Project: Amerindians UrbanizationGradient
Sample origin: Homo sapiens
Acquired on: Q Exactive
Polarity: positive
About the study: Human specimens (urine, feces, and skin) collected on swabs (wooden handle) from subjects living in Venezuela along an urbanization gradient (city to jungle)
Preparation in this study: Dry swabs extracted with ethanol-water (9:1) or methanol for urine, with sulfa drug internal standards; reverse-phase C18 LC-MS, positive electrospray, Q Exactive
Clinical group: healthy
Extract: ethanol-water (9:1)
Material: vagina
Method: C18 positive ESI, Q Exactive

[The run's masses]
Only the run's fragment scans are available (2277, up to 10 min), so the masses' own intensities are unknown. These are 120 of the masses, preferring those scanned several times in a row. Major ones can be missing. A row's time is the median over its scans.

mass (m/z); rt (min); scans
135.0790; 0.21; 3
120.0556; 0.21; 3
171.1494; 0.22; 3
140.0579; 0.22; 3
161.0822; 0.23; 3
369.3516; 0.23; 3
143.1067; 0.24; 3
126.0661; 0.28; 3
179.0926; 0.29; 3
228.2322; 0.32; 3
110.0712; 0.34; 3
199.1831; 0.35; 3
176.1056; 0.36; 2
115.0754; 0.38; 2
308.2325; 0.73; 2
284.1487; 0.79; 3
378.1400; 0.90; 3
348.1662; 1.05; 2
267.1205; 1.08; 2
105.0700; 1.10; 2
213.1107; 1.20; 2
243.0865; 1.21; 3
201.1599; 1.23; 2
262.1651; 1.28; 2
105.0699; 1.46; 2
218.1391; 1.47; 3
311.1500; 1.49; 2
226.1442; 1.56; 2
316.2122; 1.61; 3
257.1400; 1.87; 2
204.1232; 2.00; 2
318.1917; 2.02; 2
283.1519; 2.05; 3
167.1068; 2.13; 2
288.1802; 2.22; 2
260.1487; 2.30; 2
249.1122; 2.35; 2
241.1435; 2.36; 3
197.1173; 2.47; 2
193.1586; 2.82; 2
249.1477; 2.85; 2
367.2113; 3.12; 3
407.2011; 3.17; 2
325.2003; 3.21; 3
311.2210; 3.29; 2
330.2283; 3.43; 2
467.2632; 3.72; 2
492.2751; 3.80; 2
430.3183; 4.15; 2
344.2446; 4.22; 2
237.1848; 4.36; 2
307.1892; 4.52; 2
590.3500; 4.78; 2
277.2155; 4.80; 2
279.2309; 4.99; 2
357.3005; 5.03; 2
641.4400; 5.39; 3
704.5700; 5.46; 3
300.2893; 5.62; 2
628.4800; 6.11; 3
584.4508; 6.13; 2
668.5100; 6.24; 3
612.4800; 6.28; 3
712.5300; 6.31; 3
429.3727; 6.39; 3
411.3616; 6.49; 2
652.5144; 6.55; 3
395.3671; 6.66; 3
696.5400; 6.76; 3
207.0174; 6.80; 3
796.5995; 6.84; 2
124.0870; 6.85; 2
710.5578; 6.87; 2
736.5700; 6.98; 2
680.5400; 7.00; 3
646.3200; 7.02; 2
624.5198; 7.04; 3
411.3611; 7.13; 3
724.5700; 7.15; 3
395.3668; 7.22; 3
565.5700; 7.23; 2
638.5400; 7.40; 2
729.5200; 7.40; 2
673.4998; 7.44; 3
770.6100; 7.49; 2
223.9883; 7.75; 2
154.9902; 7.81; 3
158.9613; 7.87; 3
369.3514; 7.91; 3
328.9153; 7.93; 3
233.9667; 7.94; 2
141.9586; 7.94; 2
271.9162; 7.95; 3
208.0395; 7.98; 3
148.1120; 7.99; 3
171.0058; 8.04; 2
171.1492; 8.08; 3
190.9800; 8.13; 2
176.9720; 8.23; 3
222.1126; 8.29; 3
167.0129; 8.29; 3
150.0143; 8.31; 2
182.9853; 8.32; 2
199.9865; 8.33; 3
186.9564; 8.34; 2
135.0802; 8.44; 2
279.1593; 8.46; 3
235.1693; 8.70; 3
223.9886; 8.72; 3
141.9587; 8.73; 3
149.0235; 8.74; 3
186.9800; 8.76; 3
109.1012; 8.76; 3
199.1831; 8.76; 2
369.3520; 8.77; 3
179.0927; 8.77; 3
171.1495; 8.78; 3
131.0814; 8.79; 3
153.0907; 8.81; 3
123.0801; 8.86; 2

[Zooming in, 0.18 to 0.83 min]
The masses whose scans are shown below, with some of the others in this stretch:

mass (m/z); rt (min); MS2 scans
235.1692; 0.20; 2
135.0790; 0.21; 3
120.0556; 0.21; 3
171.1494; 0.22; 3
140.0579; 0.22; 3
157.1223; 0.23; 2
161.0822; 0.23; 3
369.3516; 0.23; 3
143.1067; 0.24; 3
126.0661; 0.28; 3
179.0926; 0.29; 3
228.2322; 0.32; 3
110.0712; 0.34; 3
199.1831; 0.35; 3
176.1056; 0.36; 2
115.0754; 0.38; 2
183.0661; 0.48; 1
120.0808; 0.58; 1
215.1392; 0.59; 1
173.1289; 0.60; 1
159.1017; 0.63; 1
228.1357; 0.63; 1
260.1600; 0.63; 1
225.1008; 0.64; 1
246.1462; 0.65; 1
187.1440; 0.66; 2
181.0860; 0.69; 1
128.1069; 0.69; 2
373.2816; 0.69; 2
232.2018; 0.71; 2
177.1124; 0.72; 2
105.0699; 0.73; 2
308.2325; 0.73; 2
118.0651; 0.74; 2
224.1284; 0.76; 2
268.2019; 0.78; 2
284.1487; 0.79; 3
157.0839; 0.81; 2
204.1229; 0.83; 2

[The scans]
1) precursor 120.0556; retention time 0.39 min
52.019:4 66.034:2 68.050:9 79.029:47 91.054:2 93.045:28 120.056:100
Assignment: Composition C6H6N3+; not identified further. Confidence 1.00.
Assigned peaks: 52.019 C3H2N+ (loss of C3H4N2); 66.034 C4H4N+ (loss of C2H2N2); 79.029 C4H3N2+ (loss of C2H3N); 93.045 C5H5N2+ (loss of HCN); 120.056 C6H6N3+ (precursor)

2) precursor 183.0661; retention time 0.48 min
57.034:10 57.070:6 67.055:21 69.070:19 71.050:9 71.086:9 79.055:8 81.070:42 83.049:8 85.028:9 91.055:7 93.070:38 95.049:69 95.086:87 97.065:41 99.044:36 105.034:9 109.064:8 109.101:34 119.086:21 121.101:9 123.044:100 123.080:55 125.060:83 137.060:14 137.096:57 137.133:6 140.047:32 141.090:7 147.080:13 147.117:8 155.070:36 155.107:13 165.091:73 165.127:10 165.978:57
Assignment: C9H11O4+; most likely C9H10O4 as [M+H]+. No structure assigned. Confidence 0.96.
Assigned peaks: 57.034 C3H5O+; 67.055 C5H7+; 69.070 C5H9+; 71.050 C4H7O+; 79.055 C6H7+; 81.070 C6H9+; 83.049 C5H7O+; 85.028 C4H5O2+ (loss of C5H6O2); 91.055 C7H7+ (loss of C2H4O4); 93.070 C7H9+ (loss of C2H2O4); 95.049 C6H7O+ (loss of C3H4O3); 95.086 C7H11+ (loss of C2O4); 97.065 C6H9O+ (loss of C3H2O3); 99.044 C5H7O2+ (loss of C4H4O2); 105.034 C7H5O+ (loss of C2H6O3); 109.064 C7H9O+ (loss of C2H2O3); 123.044 C7H7O2+ (loss of C2H4O2); 125.060 C7H9O2+ (loss of C2H2O2); 137.060 C8H9O2+ (loss of CH2O2); 140.047 C7H8O3+•; 155.070 C8H11O3+ (loss of CO)

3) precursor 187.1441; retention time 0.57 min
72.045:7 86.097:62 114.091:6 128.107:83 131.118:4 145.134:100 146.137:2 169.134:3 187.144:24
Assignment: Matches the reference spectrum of N-(5-acetamidopentyl)acetamide. Formula C9H18N2O2, ion [M+H]+, structure N(CCCCCNC(C)=O)C(C)=O.
Assigned peaks: 72.045 C3H6NO+; 86.097 C5H12N+; 114.091 C6H12NO+ (*CCCCNC(C)=O); 128.107 C7H14NO+ (*CCCCCNC(C)=O); 131.118 C6H15N2O+ (loss of C3H4O); 145.134 C7H17N2O+ (loss of C2H2O); 169.134 C9H17N2O+ (loss of H2O); 187.144 C9H19N2O2+ (precursor)

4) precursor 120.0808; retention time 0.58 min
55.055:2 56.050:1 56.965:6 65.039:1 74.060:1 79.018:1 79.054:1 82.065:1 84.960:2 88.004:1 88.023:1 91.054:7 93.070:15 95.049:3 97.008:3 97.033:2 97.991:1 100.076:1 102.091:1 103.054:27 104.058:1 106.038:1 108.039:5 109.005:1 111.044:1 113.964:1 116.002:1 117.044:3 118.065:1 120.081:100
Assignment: Composition C8H10N+; not identified further. Confidence 1.00.
Assigned peaks: 55.055 C4H7+ (loss of C4H3N); 82.065 C5H8N+ (loss of C3H2); 91.054 C7H7+ (loss of CH3N); 93.070 C7H9+ (loss of HCN); 103.054 C8H7+ (loss of NH3); 120.081 C8H10N+ (precursor)

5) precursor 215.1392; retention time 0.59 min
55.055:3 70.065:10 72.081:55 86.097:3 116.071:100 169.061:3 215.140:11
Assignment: Valylproline, C10H18N2O3, [M+H]+, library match (level 2). SMILES CC(C)C(N)C(=O)N1CCCC1C(=O)O. Belongs to Organic acids and derivatives > Carboxylic acids and derivatives.
Assigned peaks: 55.055 C4H7+; 70.065 C4H8N+ pyrrolinium (proline/pyrrolidine immonium); 72.081 C4H10N+ valine immonium; 86.097 C5H12N+; 116.071 C5H10NO2+ (*N1CCCC1C(=O)O); 215.140 C10H19N2O3+ (precursor)

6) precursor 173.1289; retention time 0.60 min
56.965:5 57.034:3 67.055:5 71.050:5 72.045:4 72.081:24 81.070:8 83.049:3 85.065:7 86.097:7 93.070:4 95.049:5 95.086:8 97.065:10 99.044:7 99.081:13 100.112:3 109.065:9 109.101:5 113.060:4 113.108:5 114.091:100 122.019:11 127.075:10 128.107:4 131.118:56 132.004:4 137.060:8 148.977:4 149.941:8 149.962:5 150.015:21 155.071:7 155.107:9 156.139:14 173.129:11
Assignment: C8H17N2O2+; most likely C8H16N2O2 as [M+H]+. No structure assigned. A better scan would help confirm this. Confidence 0.89.
Assigned peaks: 67.055 C5H7+; 71.050 C4H7O+; 72.045 C3H6NO+; 72.081 C4H10N+; 81.070 C6H9+ (loss of C2H8N2O2); 85.065 C5H9O+ (loss of C3H8N2O); 86.097 C5H12N+ (loss of C3H5NO2); 95.049 C6H7O+; 95.086 C7H11+ (loss of CH6N2O2); 97.065 C6H9O+ (loss of C2H8N2O); 99.044 C5H7O2+ (loss of C3H10N2); 99.081 C6H11O+ (loss of C2H6N2O); 109.065 C7H9O+; 113.060 C6H9O2+ (loss of C2H8N2); 113.108 C6H13N2+ (loss of C2H4O2); 114.091 C6H12NO+ (loss of C2H5NO); 127.075 C7H11O2+ (loss of CH6N2); 131.118 C6H15N2O+ (loss of C2H2O); 173.129 C8H17N2O2+ (precursor)

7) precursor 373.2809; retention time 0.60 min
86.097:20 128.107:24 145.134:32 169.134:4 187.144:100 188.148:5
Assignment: Elutes with scan 3, and together they fit one molecule, C9H18N2O2, as [M+H]+ there and [2M+H]+ here. So this ion is probably C18H37N4O4+.
Assigned peaks: 86.097 C5H12N+; 128.107 C7H14NO+; 145.134 C7H17N2O+; 187.144 C9H19N2O2+

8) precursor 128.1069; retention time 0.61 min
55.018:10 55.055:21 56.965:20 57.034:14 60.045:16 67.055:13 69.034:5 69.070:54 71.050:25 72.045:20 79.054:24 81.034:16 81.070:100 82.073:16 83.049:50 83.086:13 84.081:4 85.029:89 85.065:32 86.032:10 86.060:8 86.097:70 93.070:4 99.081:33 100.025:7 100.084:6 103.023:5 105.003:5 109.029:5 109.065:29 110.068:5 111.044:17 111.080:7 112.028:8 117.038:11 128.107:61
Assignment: Composition C7H14NO+; not identified further. Possibly formed in the source. Confidence 0.99.
Assigned peaks: 55.018 C3H3O+ (loss of C4H11N); 55.055 C4H7+ (loss of C3H7NO); 57.034 C3H5O+ (loss of C4H9N); 60.045 C2H6NO+ (loss of C5H8); 67.055 C5H7+ (loss of C2H7NO); 69.034 C4H5O+ (loss of C3H9N); 69.070 C5H9+ (loss of C2H5NO); 71.050 C4H7O+ (loss of C3H7N); 72.045 C3H6NO+ (loss of C4H8); 79.054 C6H7+; 81.070 C6H9+ (loss of CH5NO); 83.049 C5H7O+ (loss of C2H7N); 83.086 C6H11+ (loss of CH3NO); 84.081 C5H10N+ (loss of C2H4O); 85.065 C5H9O+ (loss of C2H5N); 86.060 C4H8NO+ (loss of C3H6); 86.097 C5H12N+ (loss of C2H2O); 93.070 C7H9+ (loss of H2O + NH3); 99.081 C6H11O+ (loss of CH3N); 111.080 C7H11O+ (loss of NH3); 128.107 C7H14NO+ (precursor)

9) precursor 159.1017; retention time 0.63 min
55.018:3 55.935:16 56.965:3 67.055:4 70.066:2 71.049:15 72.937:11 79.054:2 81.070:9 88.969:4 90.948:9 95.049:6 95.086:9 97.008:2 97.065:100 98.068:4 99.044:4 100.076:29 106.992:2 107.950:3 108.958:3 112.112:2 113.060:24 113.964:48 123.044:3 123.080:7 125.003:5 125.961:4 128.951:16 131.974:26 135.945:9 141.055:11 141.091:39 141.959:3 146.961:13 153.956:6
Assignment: C8H15O3+; most likely C8H14O3 as [M+H]+. No structure assigned. Confidence 0.92.
Assigned peaks: 71.049 C4H7O+ (loss of C4H8O2); 81.070 C6H9+ (loss of C2H6O3); 95.049 C6H7O+; 95.086 C7H11+ (loss of CH2O2 + H2O); 97.065 C6H9O+ (loss of C2H6O2); 113.060 C6H9O2+ (loss of C2H6O); 141.091 C8H13O2+ (loss of H2O)

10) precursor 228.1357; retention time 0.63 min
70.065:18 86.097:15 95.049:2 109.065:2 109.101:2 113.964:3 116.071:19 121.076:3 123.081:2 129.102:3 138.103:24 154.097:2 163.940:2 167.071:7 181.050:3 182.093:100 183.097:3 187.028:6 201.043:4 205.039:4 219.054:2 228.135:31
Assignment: Ion formula probably C10H18N3O3+. A better scan would help confirm this. Confidence 0.64.
Chance of each structure for C10H17N3O3 [M+H]+: Cordycedipeptide A, CCC(C)C1NC(=O)C(CC(N)=O)NC1=O (21%); CC(C)CC1NC(=O)C(CC(N)=O)NC1=O (11%); other (68%)
Assigned peaks: 70.065 C4H8N+; 86.097 C5H12N+; 116.071 C5H10NO2+; 138.103 C7H12N3+ (loss of C3H6O3); 167.071 C9H11O3+ (loss of CH7N3); 182.093 C8H12N3O2+ (loss of C2H6O); 228.135 C10H18N3O3+ (precursor)

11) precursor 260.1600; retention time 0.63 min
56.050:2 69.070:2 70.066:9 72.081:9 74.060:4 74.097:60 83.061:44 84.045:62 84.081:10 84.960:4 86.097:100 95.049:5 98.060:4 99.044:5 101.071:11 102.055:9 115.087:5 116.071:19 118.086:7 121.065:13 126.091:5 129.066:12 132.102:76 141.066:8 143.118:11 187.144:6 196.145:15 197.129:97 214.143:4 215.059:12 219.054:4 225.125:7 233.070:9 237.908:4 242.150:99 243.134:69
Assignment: C11H22N3O4+; most likely C11H21N3O4 as [M+H]+. No structure assigned. Confidence 0.95. Likely class: Carboxylic acids and derivatives.
Chance of each structure for C11H21N3O4 [M+H]+: Gln-Ile, CCC(C)C(NC(=O)C(N)CCC(N)=O)C(=O)O (10%); Gln-Leu, CC(C)CC(NC(=O)C(N)CCC(N)=O)C(=O)O (6%); other (84%)
Assigned peaks: 70.066 C4H8N+; 72.081 C4H10N+; 74.060 C3H8NO+; 74.097 C4H12N+; 83.061 C4H7N2+; 84.045 C4H6NO+; 84.081 C5H10N+; 86.097 C5H12N+; 95.049 C6H7O+; 98.060 C5H8NO+; 99.044 C5H7O2+; 101.071 C4H9N2O+; 102.055 C4H8NO2+; 115.087 C5H11N2O+; 116.071 C5H10NO2+; 118.086 C5H12NO2+; 121.065 C8H9O+; 126.091 C7H12NO+; 129.066 C5H9N2O2+; 132.102 C6H14NO2+; 141.066 C6H9N2O2+; 143.118 C7H15N2O+; 187.144 C9H19N2O2+ (loss of C2H3NO2); 196.145 C10H18N3O+ (loss of CH2O2 + H2O); 197.129 C10H17N2O2+ (loss of CH5NO2); 242.150 C11H20N3O3+ (loss of H2O); 243.134 C11H19N2O4+ (loss of NH3)

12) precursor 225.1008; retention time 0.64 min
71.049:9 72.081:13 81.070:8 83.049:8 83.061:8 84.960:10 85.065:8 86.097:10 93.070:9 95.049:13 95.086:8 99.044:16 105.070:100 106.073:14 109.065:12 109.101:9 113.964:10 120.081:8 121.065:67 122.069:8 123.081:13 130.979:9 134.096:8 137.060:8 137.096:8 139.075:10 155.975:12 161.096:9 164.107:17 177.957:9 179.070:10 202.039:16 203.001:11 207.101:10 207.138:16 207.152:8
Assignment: Comes out with scan 3, and together they fit one molecule, C9H18N2O2, as [M+H]+ there and [M+K]+ here. Without that clue: Small ions: 134.096 C9H12N+, 120.081 C8H10N+, 109.101 C8H13+, 105.070 C8H9+, 95.086 C7H11+, 95.049 C6H7O+, 93.070 C7H9+, 86.097 C5H12N+, 83.061 C4H7N2+, 83.049 C5H7O+, 81.070 C6H9+, 72.081 C4H10N+, 71.049 C4H7O+. No formula scored well. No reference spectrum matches.

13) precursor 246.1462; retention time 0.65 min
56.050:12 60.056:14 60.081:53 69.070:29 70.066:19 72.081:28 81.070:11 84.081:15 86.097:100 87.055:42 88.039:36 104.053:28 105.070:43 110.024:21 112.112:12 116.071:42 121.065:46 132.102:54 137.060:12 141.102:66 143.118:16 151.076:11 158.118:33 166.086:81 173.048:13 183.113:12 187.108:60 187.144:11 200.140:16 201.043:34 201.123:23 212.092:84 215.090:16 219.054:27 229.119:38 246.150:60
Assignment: Neutral losses: NH3 to 229.119, CH2O2 to 200.140. Ranked ion formulas (unconfirmed): C10H20N3O4+ 0.73. The first would be C10H19N3O4 as [M+H]+. Under C10H20N3O4+: fragments: 229.119 C10H17N2O4+, 201.123 C9H17N2O3+, 200.140 C9H18N3O2+, 187.144 C9H19N2O2+, 187.108 C8H15N2O3+, 183.113 C9H15N2O2+, 166.086 C9H12NO2+, 158.118 C8H16NO2+, 151.076 C9H11O2+, 143.118 C7H15N2O+, 141.102 C7H13N2O+, 137.060 C8H9O2+, 132.102 C6H14NO2+, 121.065 C8H9O+, 116.071 C5H10NO2+, 112.112 C7H14N+, 110.024 C5H4NO2+, 105.070 C8H9+, 88.039 C3H6NO2+, 87.055 C3H7N2O+, 86.097 C5H12N+, 84.081 C5H10N+, 81.070 C6H9+, 72.081 C4H10N+, 70.066 C4H8N+, 69.070 C5H9+, 60.081 C3H10N+, 56.050 C3H6N+. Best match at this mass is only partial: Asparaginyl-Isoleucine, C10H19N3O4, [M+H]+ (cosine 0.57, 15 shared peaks).

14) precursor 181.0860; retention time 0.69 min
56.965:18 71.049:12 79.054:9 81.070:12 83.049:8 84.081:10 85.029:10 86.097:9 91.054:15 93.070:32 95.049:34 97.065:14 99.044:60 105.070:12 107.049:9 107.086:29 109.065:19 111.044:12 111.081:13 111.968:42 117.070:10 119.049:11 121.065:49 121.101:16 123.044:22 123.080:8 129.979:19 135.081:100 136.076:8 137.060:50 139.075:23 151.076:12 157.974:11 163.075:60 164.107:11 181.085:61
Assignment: Composition C10H13O3+; not identified further. Confidence 1.00.
Assigned peaks: 71.049 C4H7O+; 79.054 C6H7+; 81.070 C6H9+; 83.049 C5H7O+ (loss of C5H6O2); 85.029 C4H5O2+ (loss of C6H8O); 91.054 C7H7+ (loss of C3H6O3); 93.070 C7H9+ (loss of C3H4O3); 95.049 C6H7O+ (loss of C4H6O2); 97.065 C6H9O+ (loss of C4H4O2); 99.044 C5H7O2+ (loss of C5H6O); 105.070 C8H9+ (loss of C2H4O3); 107.049 C7H7O+ (loss of C3H6O2); 107.086 C8H11+ (loss of C2H2O3); 109.065 C7H9O+ (loss of C3H4O2); 111.044 C6H7O2+ (loss of C4H6O); 111.081 C7H11O+ (loss of C3H2O2); 117.070 C9H9+ (loss of CH2O2 + H2O); 119.049 C8H7O+ (loss of C2H6O2); 121.065 C8H9O+ (loss of C2H4O2); 123.044 C7H7O2+ (loss of C3H6O); 135.081 C9H11O+ (loss of CH2O2); 137.060 C8H9O2+ (loss of C2H4O); 139.075 C8H11O2+ (loss of C2H2O); 151.076 C9H11O2+ (loss of CH2O); 163.075 C10H11O2+ (loss of H2O); 181.085 C10H13O3+ (precursor)

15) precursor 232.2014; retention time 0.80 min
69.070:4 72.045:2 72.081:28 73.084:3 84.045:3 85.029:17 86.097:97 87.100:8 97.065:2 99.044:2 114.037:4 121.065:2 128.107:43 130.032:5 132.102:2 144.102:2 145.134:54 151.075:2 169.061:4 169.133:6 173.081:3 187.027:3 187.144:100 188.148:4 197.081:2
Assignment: C11H26N3O2+; most likely C11H22N2O2 as [M+NH4]+. No structure assigned. Confidence 0.87. Likely class: Carboxylic acids and derivatives.
Assigned peaks: 72.081 C4H10N+; 85.029 C4H5O2+; 86.097 C5H12N+; 128.107 C7H14NO+; 145.134 C7H17N2O+ (loss of C4H9NO); 169.133 C9H17N2O+; 187.144 C9H19N2O2+ (loss of C2H7N)

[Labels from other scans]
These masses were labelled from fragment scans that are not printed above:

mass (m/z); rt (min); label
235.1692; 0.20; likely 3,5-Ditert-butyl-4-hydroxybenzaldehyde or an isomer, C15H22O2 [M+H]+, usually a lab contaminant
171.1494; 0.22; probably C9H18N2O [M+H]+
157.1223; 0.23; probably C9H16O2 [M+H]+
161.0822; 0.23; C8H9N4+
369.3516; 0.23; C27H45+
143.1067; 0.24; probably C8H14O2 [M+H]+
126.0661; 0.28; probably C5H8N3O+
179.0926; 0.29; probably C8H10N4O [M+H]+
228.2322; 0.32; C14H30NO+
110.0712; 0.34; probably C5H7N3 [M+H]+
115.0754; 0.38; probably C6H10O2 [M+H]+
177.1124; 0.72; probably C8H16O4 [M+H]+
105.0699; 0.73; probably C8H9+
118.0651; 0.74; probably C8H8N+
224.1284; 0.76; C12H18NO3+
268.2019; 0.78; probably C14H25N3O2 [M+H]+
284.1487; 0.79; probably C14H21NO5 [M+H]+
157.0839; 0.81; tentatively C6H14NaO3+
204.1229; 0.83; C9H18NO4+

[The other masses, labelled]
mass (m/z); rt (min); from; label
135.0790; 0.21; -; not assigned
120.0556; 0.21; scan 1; C6H6N3+
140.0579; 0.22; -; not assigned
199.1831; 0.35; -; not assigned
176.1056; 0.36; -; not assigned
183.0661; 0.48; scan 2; probably C9H10O4 [M+H]+
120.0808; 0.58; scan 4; C8H10N+
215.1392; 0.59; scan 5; putatively Valylproline, C10H18N2O3 [M+H]+
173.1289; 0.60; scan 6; probably C8H16N2O2 [M+H]+
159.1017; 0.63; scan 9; probably C8H14O3 [M+H]+
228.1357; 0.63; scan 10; tentatively C10H18N3O3+
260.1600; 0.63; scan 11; probably C11H21N3O4 [M+H]+
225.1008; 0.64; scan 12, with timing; probably [M+K]+ of the molecule that gives 187.1440 (putatively N-(5-acetamidopentyl)acetamide)
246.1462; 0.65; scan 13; not assigned
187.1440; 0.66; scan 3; putatively N-(5-acetamidopentyl)acetamide, C9H18N2O2 [M+H]+
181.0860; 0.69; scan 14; C10H13O3+
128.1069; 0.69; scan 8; C7H14NO+
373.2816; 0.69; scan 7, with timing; probably [2M+H]+ of the molecule that gives 187.1440 (putatively N-(5-acetamidopentyl)acetamide)
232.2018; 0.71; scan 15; probably C11H22N2O2 [M+NH4]+
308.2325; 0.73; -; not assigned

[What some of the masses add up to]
- At 0.66 min, 3 masses probably come from one molecule, putatively N-(5-acetamidopentyl)acetamide (C9H18N2O2): 187.1440 [M+H]+, 225.1008 [M+K]+ and 373.2816 [2M+H]+.